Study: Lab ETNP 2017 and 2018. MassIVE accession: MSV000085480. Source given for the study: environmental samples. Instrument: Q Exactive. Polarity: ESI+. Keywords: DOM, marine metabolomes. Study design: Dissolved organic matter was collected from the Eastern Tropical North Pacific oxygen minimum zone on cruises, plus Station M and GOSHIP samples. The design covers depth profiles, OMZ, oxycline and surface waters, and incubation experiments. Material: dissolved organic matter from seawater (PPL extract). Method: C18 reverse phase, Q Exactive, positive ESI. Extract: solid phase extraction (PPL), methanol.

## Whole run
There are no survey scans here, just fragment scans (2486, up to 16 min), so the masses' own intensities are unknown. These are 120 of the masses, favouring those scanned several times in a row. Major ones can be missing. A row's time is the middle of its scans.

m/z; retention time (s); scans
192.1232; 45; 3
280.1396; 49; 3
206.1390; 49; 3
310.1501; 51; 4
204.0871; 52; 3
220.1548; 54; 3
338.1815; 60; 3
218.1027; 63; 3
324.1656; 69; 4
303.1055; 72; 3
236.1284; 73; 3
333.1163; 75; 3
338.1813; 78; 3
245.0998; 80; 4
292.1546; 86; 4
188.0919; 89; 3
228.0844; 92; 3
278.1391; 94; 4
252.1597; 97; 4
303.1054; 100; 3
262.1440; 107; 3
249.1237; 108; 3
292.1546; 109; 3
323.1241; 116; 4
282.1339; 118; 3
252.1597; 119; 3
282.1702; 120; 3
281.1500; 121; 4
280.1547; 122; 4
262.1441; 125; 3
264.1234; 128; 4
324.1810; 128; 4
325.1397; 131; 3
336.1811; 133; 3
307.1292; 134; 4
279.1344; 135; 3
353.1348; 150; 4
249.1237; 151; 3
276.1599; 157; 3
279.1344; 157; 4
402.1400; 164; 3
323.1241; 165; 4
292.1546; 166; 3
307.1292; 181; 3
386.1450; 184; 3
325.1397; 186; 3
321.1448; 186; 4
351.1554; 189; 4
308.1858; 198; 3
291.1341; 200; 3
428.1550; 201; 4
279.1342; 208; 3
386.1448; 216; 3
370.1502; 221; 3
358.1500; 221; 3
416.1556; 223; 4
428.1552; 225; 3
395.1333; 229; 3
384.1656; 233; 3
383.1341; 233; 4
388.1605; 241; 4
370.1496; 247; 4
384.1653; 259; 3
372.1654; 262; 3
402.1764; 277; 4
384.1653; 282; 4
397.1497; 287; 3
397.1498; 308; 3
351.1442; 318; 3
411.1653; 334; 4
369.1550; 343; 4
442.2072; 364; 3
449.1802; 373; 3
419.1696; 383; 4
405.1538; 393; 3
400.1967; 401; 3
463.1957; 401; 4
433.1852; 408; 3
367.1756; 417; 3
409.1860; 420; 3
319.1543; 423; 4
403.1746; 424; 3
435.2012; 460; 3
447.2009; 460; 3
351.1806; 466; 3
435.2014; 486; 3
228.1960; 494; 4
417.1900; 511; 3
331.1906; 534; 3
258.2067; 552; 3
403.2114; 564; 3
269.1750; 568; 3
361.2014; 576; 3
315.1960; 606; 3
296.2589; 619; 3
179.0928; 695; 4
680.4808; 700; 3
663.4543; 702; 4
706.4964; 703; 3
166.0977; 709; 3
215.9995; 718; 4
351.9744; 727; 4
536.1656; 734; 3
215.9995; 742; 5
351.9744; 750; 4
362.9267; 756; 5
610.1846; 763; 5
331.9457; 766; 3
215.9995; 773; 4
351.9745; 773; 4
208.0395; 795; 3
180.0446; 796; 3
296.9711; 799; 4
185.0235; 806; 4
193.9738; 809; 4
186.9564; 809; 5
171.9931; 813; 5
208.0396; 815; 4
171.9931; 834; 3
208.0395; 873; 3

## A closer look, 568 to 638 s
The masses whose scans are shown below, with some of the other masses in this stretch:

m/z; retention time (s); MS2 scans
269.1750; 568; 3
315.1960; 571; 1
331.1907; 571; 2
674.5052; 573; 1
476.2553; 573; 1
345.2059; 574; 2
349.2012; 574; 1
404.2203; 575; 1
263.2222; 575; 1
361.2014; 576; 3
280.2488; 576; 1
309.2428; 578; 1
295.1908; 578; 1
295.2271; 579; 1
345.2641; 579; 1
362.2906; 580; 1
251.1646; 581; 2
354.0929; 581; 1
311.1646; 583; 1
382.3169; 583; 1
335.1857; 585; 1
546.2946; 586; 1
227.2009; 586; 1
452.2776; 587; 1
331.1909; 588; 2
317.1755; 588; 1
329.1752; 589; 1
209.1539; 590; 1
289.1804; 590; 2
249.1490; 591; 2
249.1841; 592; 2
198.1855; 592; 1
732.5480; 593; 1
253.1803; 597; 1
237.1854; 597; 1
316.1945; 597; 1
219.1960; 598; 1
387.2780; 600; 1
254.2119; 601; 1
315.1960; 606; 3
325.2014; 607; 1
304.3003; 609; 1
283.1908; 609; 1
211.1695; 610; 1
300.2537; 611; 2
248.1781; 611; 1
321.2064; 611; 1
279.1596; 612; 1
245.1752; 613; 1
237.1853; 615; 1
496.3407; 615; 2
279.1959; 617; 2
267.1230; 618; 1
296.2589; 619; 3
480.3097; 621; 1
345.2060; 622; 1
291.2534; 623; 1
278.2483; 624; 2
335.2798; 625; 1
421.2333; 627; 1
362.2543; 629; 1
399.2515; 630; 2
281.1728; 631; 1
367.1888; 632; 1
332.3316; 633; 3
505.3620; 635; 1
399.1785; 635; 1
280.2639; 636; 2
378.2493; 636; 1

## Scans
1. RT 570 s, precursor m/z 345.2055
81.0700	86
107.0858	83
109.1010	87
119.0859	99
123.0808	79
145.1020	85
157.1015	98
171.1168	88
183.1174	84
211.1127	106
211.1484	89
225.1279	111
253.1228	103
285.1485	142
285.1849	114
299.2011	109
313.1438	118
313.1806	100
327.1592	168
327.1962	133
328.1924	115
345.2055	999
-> Composition C21H29O4+; not identified further. A better scan would help confirm this. (p = 0.96).
Peaks: 345.2055 precursor; 327.1962 C21H27O3+; 313.1806 C20H25O3+; 299.2011 C20H27O2+; 285.1849 C19H25O2+; 285.1485 C18H21O3+; 225.1279 C16H17O+; 211.1484 C16H19+; 211.1127 C15H15O+; 183.1174 C14H15+; 171.1168 C13H15+; 157.1015 C12H13+; 145.1020 C11H13+; 123.0808 C8H11O+; 119.0859 C9H11+; 109.1010 C8H13+; 107.0858 C8H11+; 81.0700 C6H9+

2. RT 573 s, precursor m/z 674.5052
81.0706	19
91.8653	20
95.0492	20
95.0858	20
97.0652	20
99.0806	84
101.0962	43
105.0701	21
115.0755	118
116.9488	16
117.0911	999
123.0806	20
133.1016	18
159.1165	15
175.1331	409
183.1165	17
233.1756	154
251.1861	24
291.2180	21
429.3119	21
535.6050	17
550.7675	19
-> Likely PPG (11), CC(O)COC(C)COC(C)COC(C)COC(C)COC(C)COC(C)COC(C)COC(C)COC(C)COC(C)CO (C33H68O12, [M+NH4]+). (p = 0.70).
Peaks: 233.1756 C12H25O4+; 175.1331 C9H19O3+; 117.0911 C6H13O2+; 115.0755 C6H11O2+; 101.0962 C6H13O+; 99.0806 C6H11O+
Possible structures for C33H68O12 [M+NH4]+ (probability): PPG (11), CC(O)COC(C)COC(C)COC(C)COC(C)COC(C)COC(C)COC(C)COC(C)COC(C)COC(C)CO 0.70; not listed 0.30

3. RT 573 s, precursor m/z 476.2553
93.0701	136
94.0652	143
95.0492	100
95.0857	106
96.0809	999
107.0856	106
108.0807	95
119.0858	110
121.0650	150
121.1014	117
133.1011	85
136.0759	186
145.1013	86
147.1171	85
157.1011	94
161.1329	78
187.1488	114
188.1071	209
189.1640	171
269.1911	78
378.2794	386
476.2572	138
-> Mass differences fit H3PO4 to 378.2794. By mass alone: 161.1329 C12H17+, 157.1011 C12H13+, 147.1171 C11H15+, 145.1013 C11H13+, 136.0759 C8H10NO+, 133.1011 C10H13+, 121.1014 C9H13+, 121.0650 C8H9O+, 119.0858 C9H11+, 108.0807 C7H10N+, 107.0856 C8H11+, 96.0809 C6H10N+, 95.0857 C7H11+, 95.0492 C6H7O+, 94.0652 C6H8N+, 93.0701 C7H9+. Often a marker: 136.0759 (tyrosine immonium); isomers are possible.

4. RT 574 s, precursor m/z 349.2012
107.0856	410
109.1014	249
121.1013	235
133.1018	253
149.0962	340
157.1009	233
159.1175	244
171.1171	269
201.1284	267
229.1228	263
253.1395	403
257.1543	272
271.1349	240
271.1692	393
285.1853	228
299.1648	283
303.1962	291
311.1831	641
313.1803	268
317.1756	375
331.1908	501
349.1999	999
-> Composition C20H29O5+; not identified further. (p = 1.00).
Peaks: 349.1999 precursor; 331.1908 C20H27O4+; 317.1756 C19H25O4+; 313.1803 C20H25O3+; 303.1962 C19H27O3+; 299.1648 C19H23O3+; 285.1853 C19H25O2+; 271.1692 C18H23O2+; 257.1543 C17H21O2+; 229.1228 C15H17O2+; 201.1284 C14H17O+; 171.1171 C13H15+; 159.1175 C12H15+; 157.1009 C12H13+; 149.0962 C10H13O+; 133.1018 C10H13+; 121.1013 C9H13+; 109.1014 C8H13+; 107.0856 C8H11+

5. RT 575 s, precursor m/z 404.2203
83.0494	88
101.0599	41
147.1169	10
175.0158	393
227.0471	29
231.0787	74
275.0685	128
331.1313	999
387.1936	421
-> Reads as metal adduct ion. (p = 0.57)

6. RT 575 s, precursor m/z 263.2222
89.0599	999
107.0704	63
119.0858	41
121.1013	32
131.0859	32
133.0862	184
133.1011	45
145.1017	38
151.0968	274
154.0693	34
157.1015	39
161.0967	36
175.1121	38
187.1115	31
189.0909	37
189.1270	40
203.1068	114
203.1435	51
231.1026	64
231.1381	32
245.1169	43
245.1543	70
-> [M+H]+ of C14H30O4; a weak lead is 2-[2-(2-octoxyethoxy)ethoxy]ethanol, CCCCCCCCOCCOCCOCCO or something close to it. (p = 0.51). Class: Organooxygen compounds.
Peaks: 151.0968 C6H15O4+; 133.1011 C10H13+; 119.0858 C9H11+; 107.0704 C4H11O3+
Possible structures for C14H30O4 [M+H]+ (probability): 2-[2-(2-octoxyethoxy)ethoxy]ethanol, CCCCCCCCOCCOCCOCCO 0.20; not listed 0.80

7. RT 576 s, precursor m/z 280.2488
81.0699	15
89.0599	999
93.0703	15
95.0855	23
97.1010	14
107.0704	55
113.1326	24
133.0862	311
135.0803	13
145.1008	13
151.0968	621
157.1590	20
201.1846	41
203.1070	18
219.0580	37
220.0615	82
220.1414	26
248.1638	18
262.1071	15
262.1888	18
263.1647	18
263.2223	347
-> Comes out with scan 6, and the two masses fit one molecule, C14H30O4, as [M+H]+ there and [M+NH4]+ here. [M+NH4]+ of C14H30O4; a weak lead is 2-[2-(2-octoxyethoxy)ethoxy]ethanol, CCCCCCCCOCCOCCOCCO or something close to it. (p = 0.52). Class: Organooxygen compounds.
Peaks: 263.2223 C14H31O4+; 201.1846 C12H25O2+; 151.0968 C6H15O4+; 107.0704 C4H11O3+
Possible structures for C14H30O4 [M+NH4]+ (probability): 2-[2-(2-octoxyethoxy)ethoxy]ethanol, CCCCCCCCOCCOCCOCCO 0.43; not listed 0.57

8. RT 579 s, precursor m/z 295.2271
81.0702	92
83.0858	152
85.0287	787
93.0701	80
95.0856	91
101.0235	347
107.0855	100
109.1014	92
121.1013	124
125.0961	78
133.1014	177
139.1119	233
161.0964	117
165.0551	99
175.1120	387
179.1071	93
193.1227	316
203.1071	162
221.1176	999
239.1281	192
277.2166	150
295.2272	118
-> Composition C18H31O3+; not identified further. A better scan would help confirm this. (p = 0.98).
Peaks: 295.2272 precursor; 277.2166 C18H29O2+; 193.1227 C12H17O2+; 179.1071 C11H15O2+; 161.0964 C11H13O+; 139.1119 C9H15O+; 133.1014 C10H13+; 125.0961 C8H13O+; 121.1013 C9H13+; 109.1014 C8H13+; 107.0855 C8H11+; 101.0235 C4H5O3+; 95.0856 C7H11+; 93.0701 C7H9+; 85.0287 C4H5O2+; 83.0858 C6H11+; 81.0702 C6H9+

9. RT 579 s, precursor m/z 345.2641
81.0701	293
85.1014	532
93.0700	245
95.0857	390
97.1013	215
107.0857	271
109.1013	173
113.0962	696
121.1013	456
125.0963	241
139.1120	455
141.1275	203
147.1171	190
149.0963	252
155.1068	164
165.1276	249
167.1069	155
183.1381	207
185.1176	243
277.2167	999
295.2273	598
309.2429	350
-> A weak lead: FA 18:1;O3 methyl ester, C19H36O5, [M+H]+. (p = 0.54).
Peaks: 309.2429 C19H33O3+; 295.2273 C18H31O3+; 277.2167 C18H29O2+; 185.1176 C10H17O3+; 183.1381 C11H19O2+; 167.1069 C10H15O2+; 165.1276 C11H17O+; 155.1068 C9H15O2+; 149.0963 C10H13O+; 147.1171 C11H15+; 141.1275 C9H17O+; 139.1120 C9H15O+; 125.0963 C8H13O+; 121.1013 C9H13+; 113.0962 C7H13O+; 109.1013 C8H13+; 107.0857 C8H11+; 97.1013 C7H13+; 95.0857 C7H11+; 93.0700 C7H9+; 85.1014 C6H13+; 81.0701 C6H9+

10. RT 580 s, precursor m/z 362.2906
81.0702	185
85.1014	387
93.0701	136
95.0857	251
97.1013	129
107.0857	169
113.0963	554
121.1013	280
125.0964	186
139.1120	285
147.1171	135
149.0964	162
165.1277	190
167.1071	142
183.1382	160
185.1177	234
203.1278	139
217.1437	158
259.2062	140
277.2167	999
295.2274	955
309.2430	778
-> Comes out with scan 9, and the two masses fit one molecule, C19H36O5, as [M+H]+ there and [M+NH4]+ here. A weak lead: FA 18:1;O3 methyl ester, C19H36O5, [M+NH4]+. (p = 0.56).
Peaks: 309.2430 C19H33O3+; 295.2274 C18H31O3+; 277.2167 C18H29O2+; 259.2062 C18H27O+; 217.1437 C11H21O4+; 203.1278 C10H19O4+; 185.1177 C10H17O3+; 183.1382 C11H19O2+; 167.1071 C10H15O2+; 165.1277 C11H17O+; 149.0964 C10H13O+; 147.1171 C11H15+; 139.1120 C9H15O+; 125.0964 C8H13O+; 121.1013 C9H13+; 113.0963 C7H13O+; 107.0857 C8H11+; 97.1013 C7H13+; 95.0857 C7H11+; 93.0701 C7H9+; 85.1014 C6H13+; 81.0702 C6H9+

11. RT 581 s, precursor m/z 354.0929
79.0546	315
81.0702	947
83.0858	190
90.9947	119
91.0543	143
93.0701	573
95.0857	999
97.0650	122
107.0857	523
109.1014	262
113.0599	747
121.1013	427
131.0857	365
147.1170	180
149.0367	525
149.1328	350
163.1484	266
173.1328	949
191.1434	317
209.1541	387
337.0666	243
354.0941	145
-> Mass differences fit NH3 to 337.0666. By mass alone: 149.1328 C11H17+, 147.1170 C11H15+, 131.0857 C10H11+, 121.1013 C9H13+, 113.0599 C6H9O2+, 109.1014 C8H13+, 107.0857 C8H11+, 97.0650 C6H9O+, 95.0857 C7H11+, 93.0701 C7H9+, 91.0543 C7H7+, 83.0858 C6H11+, 81.0702 C6H9+, 79.0546 C6H7+. Formula candidates: C17H21ClNO3S+ 0.37.

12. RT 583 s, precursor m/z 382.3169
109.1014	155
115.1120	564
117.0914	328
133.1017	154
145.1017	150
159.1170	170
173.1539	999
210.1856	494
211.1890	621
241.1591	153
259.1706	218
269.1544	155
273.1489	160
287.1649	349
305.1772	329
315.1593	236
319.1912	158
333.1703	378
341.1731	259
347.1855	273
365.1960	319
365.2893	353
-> Composition C19H44NO6+; not identified further. A better scan would help confirm this.

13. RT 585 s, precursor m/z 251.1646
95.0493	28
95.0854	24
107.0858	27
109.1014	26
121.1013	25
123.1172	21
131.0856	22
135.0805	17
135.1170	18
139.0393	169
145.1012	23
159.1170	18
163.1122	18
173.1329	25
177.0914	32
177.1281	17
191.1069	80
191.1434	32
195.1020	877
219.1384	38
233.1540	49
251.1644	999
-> [M+H]+ of C15H22O3; best candidate, uncertain: 3,5-Di-Tert-Butyl-4-Hydroxybenzoic Acid, CC(C)(C)c1cc(C(=O)O)cc(C(C)(C)C)c1O. (p = 0.54).
Peaks: 251.1644 precursor; 233.1540 C15H21O2+; 219.1384 C14H19O2+; 195.1020 C11H15O3+; 191.1069 C12H15O2+; 139.0393 C7H7O3+
Possible structures for C15H22O3 [M+H]+ (probability): 3,5-Di-Tert-Butyl-4-Hydroxybenzoic Acid, CC(C)(C)c1cc(C(=O)O)cc(C(C)(C)C)c1O 0.54; not listed 0.46

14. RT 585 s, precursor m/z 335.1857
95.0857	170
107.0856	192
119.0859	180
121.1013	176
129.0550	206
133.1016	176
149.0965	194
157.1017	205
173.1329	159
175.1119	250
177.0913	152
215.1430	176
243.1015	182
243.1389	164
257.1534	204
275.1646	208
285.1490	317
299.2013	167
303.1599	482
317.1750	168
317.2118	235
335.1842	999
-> Composition C19H27O5+; not identified further. (p = 1.00).
Peaks: 335.1842 precursor; 317.1750 C19H25O4+; 303.1599 C18H23O4+; 285.1490 C18H21O3+; 275.1646 C17H23O3+; 257.1534 C17H21O2+; 243.1389 C16H19O2+; 215.1430 C15H19O+; 177.0913 C11H13O2+; 175.1119 C12H15O+; 173.1329 C13H17+; 157.1017 C12H13+; 149.0965 C10H13O+; 133.1016 C10H13+; 129.0550 C6H9O3+; 121.1013 C9H13+; 119.0859 C9H11+; 107.0856 C8H11+; 95.0857 C7H11+

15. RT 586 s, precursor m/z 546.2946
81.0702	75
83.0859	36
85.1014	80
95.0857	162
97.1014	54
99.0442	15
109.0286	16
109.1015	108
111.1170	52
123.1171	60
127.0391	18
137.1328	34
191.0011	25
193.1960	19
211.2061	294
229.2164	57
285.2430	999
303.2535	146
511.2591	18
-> A weak lead: SQMG 14:0, C23H44O11S, [M+NH4]+. (p = 0.67).
Peaks: 303.2535 C17H35O4+; 285.2430 C17H33O3+; 229.2164 C14H29O2+; 211.2061 C14H27O+; 123.1171 C9H15+; 111.1170 C8H15+; 109.1015 C8H13+; 97.1014 C7H13+; 95.0857 C7H11+; 85.1014 C6H13+; 81.0702 C6H9+

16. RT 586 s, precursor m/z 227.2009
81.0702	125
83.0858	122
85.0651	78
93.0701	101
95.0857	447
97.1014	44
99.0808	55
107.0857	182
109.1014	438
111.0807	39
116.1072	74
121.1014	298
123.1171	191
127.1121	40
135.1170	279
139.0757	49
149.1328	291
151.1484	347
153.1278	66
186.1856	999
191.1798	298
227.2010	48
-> Ion C14H27O2+, likely [M+H]+ of C14H26O2; structure open. (p = 0.98).
Peaks: 227.2010 precursor; 191.1798 C14H23+; 153.1278 C10H17O+; 151.1484 C11H19+; 149.1328 C11H17+; 123.1171 C9H15+; 121.1014 C9H13+; 109.1014 C8H13+; 107.0857 C8H11+; 99.0808 C6H11O+; 97.1014 C7H13+; 95.0857 C7H11+; 93.0701 C7H9+; 85.0651 C5H9O+; 83.0858 C6H11+; 81.0702 C6H9+

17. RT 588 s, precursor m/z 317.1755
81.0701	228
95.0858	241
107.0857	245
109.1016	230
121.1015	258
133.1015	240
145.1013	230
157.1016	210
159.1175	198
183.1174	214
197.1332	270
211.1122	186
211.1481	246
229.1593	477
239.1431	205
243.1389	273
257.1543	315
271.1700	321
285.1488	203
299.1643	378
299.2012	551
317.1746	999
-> Ion C19H25O4+, likely [M+H]+ of C19H24O4; structure open. (p = 0.72).
Peaks: 317.1746 precursor; 299.1643 C19H23O3+; 285.1488 C18H21O3+; 271.1700 C18H23O2+; 257.1543 C17H21O2+; 243.1389 C16H19O2+; 239.1431 C17H19O+; 229.1593 C16H21O+; 211.1481 C16H19+; 211.1122 C15H15O+; 197.1332 C15H17+; 183.1174 C14H15+; 159.1175 C12H15+; 157.1016 C12H13+; 145.1013 C11H13+; 133.1015 C10H13+; 121.1015 C9H13+; 109.1016 C8H13+; 107.0857 C8H11+; 95.0858 C7H11+; 81.0701 C6H9+

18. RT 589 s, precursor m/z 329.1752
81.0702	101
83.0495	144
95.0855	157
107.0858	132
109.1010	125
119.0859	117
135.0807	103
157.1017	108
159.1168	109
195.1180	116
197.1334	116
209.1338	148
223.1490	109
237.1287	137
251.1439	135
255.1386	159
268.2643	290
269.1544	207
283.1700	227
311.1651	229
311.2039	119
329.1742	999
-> Composition C20H25O4+; not identified further. (p = 1.00).
Peaks: 329.1742 precursor; 311.1651 C20H23O3+; 283.1700 C19H23O2+; 269.1544 C18H21O2+; 255.1386 C17H19O2+; 251.1439 C18H19O+; 237.1287 C17H17O+; 223.1490 C17H19+; 209.1338 C16H17+; 197.1334 C15H17+; 195.1180 C15H15+; 159.1168 C12H15+; 157.1017 C12H13+; 135.0807 C9H11O+; 119.0859 C9H11+; 109.1010 C8H13+; 107.0858 C8H11+; 95.0855 C7H11+; 83.0495 C5H7O+; 81.0702 C6H9+

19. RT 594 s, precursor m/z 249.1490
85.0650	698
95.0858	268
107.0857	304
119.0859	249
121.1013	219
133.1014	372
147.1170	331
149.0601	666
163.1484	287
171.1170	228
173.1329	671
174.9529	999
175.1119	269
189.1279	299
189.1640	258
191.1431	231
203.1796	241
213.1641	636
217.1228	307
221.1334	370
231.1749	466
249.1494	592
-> Composition C15H21O3+; not identified further. (p = 1.00).
Peaks: 249.1494 precursor; 217.1228 C14H17O2+; 191.1431 C13H19O+; 189.1279 C13H17O+; 175.1119 C12H15O+; 173.1329 C13H17+; 171.1170 C13H15+; 163.1484 C12H19+; 149.0601 C9H9O2+; 147.1170 C11H15+; 133.1014 C10H13+; 121.1013 C9H13+; 119.0859 C9H11+; 107.0857 C8H11+; 95.0858 C7H11+; 85.0650 C5H9O+

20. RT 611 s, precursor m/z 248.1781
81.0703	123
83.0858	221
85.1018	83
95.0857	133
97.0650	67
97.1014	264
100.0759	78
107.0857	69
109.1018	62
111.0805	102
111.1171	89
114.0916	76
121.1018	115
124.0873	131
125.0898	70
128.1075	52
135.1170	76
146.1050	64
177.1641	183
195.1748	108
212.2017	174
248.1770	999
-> Mass differences fit HCl to 212.2017. By mass alone: 128.1075 C7H14NO+, 124.0873 C6H10N3+, 121.1018 C9H13+, 114.0916 C6H12NO+, 111.1171 C8H15+, 109.1018 C8H13+, 100.0759 C5H10NO+, 97.1014 C7H13+, 85.1018 C6H13+, 83.0858 C6H11+, 81.0703 C6H9+.

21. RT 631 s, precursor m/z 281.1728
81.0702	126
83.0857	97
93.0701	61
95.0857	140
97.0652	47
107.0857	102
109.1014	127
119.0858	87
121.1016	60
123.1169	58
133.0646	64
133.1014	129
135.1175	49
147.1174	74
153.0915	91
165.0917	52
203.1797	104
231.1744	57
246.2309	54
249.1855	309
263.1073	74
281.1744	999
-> Ion C14H26NaO4+, likely [M+Na]+ of C14H26O4; structure open. (p = 0.71).
Peaks: 281.1744 precursor; 153.0915 C9H13O2+; 147.1174 C11H15+; 135.1175 C10H15+; 133.1014 C10H13+; 133.0646 C9H9O+; 123.1169 C9H15+; 121.1016 C9H13+; 119.0858 C9H11+; 109.1014 C8H13+; 107.0857 C8H11+; 97.0652 C6H9O+; 95.0857 C7H11+; 93.0701 C7H9+; 83.0857 C6H11+; 81.0702 C6H9+

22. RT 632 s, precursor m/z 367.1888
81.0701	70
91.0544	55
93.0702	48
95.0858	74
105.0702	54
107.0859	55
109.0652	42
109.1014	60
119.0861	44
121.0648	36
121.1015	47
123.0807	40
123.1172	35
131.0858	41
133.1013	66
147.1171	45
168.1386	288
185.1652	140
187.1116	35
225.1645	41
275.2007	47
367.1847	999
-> By mass alone: 168.1386 C10H18NO+, 147.1171 C11H15+, 133.1013 C10H13+, 131.0858 C10H11+, 123.1172 C9H15+, 123.0807 C8H11O+, 121.1015 C9H13+, 121.0648 C8H9O+, 119.0861 C9H11+, 109.1014 C8H13+, 109.0652 C7H9O+, 107.0859 C8H11+, 105.0702 C8H9+, 95.0858 C7H11+, 93.0702 C7H9+, 91.0544 C7H7+, 81.0701 C6H9+. Often a marker: 91.0544 (benzyl or tropylium); isomers are possible.

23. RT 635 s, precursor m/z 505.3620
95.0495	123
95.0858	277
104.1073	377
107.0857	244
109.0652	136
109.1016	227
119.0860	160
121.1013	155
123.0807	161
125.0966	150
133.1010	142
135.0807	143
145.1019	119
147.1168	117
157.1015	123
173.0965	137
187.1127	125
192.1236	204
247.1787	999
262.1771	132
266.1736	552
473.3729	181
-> By mass alone: 157.1015 C12H13+, 147.1168 C11H15+, 145.1019 C11H13+, 135.0807 C9H11O+, 133.1010 C10H13+, 125.0966 C8H13O+, 123.0807 C8H11O+, 121.1013 C9H13+, 119.0860 C9H11+, 109.1016 C8H13+, 109.0652 C7H9O+, 107.0857 C8H11+, 104.1073 C5H14NO+, 95.0858 C7H11+, 95.0495 C6H7O+. Often a marker: 104.1073 (choline); isomers are possible. Formula candidates: C27H50N2NaO5+ 0.09.

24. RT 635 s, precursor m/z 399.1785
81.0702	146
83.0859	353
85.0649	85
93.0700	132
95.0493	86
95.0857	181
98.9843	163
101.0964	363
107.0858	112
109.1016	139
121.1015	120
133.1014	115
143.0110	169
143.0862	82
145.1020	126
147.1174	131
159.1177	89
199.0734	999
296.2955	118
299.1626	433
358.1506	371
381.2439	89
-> Tentative composition C21H28NaO6+. A better scan would help confirm this. (p = 0.80).
Peaks: 299.1626 C17H24NaO3+; 199.0734 C11H12NaO2+; 159.1177 C12H15+; 147.1174 C11H15+; 145.1020 C11H13+; 143.0862 C11H11+; 143.0110 C7H4NaO2+; 133.1014 C10H13+; 121.1015 C9H13+; 109.1016 C8H13+; 107.0858 C8H11+; 101.0964 C6H13O+; 95.0857 C7H11+; 95.0493 C6H7O+; 93.0700 C7H9+; 85.0649 C5H9O+; 83.0859 C6H11+; 81.0702 C6H9+

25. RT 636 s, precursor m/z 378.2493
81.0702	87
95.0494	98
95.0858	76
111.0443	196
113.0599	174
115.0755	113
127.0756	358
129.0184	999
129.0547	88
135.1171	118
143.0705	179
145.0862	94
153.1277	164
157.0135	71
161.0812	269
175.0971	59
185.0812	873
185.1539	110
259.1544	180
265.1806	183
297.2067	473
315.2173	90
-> [M+NH4]+ of C18H32O7; best candidate, uncertain: Tributyl citrate, CCCCOC(=O)CC(O)(CC(=O)OCCCC)C(=O)OCCCC. (p = 0.58).
Peaks: 315.2173 C17H31O5+; 297.2067 C17H29O4+; 265.1806 C16H25O3+; 259.1544 C13H23O5+; 185.1539 C11H21O2+; 185.0812 C9H13O4+; 175.0971 C8H15O4+; 161.0812 C7H13O4+; 157.0135 C6H5O5+; 153.1277 C10H17O+; 145.0862 C7H13O3+; 143.0705 C7H11O3+; 135.1171 C10H15+; 129.0547 C6H9O3+; 129.0184 C5H5O4+; 127.0756 C7H11O2+; 115.0755 C6H11O2+; 113.0599 C6H9O2+; 111.0443 C6H7O2+; 95.0858 C7H11+; 95.0494 C6H7O+; 81.0702 C6H9+
Possible structures for C18H32O7 [M+NH4]+ (probability): Tributyl citrate, CCCCOC(=O)CC(O)(CC(=O)OCCCC)C(=O)OCCCC 0.58; tris(2-methylpropyl) 2-hydroxypropane-1,2,3-tricarboxylate, CC(C)COC(=O)CC(O)(CC(=O)OCC(C)C)C(=O)OCC(C)C 0.10; CCCCOC(=O)CC(O)(CC(=O)OCC(C)C)C(=O)OCC(C)C 0.04; not listed 0.28

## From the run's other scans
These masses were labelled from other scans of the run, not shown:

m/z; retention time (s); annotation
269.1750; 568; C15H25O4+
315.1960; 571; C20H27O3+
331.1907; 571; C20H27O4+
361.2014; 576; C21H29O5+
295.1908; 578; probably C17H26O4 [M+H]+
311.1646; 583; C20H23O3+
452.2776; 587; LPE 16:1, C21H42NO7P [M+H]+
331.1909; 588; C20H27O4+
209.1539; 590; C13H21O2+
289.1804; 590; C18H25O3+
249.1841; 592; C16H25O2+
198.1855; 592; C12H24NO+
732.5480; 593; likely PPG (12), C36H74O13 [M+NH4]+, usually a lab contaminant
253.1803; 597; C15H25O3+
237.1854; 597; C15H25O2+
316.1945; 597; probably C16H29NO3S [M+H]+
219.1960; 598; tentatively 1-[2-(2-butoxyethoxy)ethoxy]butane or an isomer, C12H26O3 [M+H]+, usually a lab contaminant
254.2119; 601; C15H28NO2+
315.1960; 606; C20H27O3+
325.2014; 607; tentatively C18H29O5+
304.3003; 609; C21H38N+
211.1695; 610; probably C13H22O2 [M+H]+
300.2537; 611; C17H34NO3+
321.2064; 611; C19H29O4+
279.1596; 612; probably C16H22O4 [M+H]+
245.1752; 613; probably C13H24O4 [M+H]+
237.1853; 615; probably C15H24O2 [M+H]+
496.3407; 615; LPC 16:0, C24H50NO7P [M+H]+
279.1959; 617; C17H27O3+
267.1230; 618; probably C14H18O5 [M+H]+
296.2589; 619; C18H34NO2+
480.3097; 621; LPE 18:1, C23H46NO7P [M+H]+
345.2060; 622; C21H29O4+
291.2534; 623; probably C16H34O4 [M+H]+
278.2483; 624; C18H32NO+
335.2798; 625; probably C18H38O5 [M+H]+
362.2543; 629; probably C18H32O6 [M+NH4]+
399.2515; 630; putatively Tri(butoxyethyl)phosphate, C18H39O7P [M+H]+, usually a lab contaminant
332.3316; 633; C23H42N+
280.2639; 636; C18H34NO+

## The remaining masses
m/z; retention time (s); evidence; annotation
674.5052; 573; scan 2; likely PPG (11), C33H68O12 [M+NH4]+, usually a lab contaminant
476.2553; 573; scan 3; not assigned
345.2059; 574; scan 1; probably C21H29O4+
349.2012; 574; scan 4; C20H29O5+
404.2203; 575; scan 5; probably a metal adduct ion
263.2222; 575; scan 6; tentatively 2-[2-(2-octoxyethoxy)ethoxy]ethanol or an isomer, C14H30O4 [M+H]+, usually a lab contaminant
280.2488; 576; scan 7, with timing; probably [M+NH4]+ of the molecule that gives 263.2222 (tentatively 2-[2-(2-octoxyethoxy)ethoxy]ethanol or an isomer), usually a lab contaminant
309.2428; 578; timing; probably [M+H-2H2O]+ of the molecule that gives 345.2641 (tentatively FA 18:1;O3 methyl ester)
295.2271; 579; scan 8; probably C18H31O3+
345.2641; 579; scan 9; tentatively FA 18:1;O3 methyl ester, C19H36O5 [M+H]+
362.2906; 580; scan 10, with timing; probably [M+NH4]+ of the molecule that gives 345.2641 (tentatively FA 18:1;O3 methyl ester)
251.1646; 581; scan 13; tentatively 3,5-Di-Tert-Butyl-4-Hydroxybenzoic Acid, C15H22O3 [M+H]+, usually a lab contaminant
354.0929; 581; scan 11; not assigned
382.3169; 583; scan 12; probably C19H44NO6+
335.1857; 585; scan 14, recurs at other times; C19H27O5+ (perhaps background, or a peak's tail)
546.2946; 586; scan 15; tentatively SQMG 14:0, C23H44O11S [M+NH4]+
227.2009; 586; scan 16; probably C14H26O2 [M+H]+
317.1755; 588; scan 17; probably C19H24O4 [M+H]+
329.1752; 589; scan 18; C20H25O4+
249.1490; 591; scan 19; C15H21O3+
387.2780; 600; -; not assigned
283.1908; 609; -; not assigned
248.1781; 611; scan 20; not assigned
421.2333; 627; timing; probably [M+Na]+ of the molecule that gives 399.2515 (putatively Tri(butoxyethyl)phosphate), usually a lab contaminant
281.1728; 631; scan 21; probably C14H26O4 [M+Na]+
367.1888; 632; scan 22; not assigned
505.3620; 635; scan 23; not assigned
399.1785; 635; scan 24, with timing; tentatively C21H28NaO6+, though it may just be [M+K]+ of the molecule that gives 378.2493 (tentatively Tributyl citrate), usually a lab contaminant
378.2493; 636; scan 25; tentatively Tributyl citrate, C18H32O7 [M+NH4]+, usually a lab contaminant

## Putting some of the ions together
- At 575 s, 2 masses probably come from one molecule, tentatively 2-[2-(2-octoxyethoxy)ethoxy]ethanol or an isomer (C14H30O4), usually a lab contaminant: 263.2222 [M+H]+ and 280.2488 [M+NH4]+.
- At 579 s, 3 masses probably come from one molecule, tentatively FA 18:1;O3 methyl ester (C19H36O5): 345.2641 [M+H]+, 362.2906 [M+NH4]+ and 309.2428 [M+H-2H2O]+.
- At 630 s, 2 masses probably come from one molecule, putatively Tri(butoxyethyl)phosphate (C18H39O7P), usually a lab contaminant: 399.2515 [M+H]+ and 421.2333 [M+Na]+.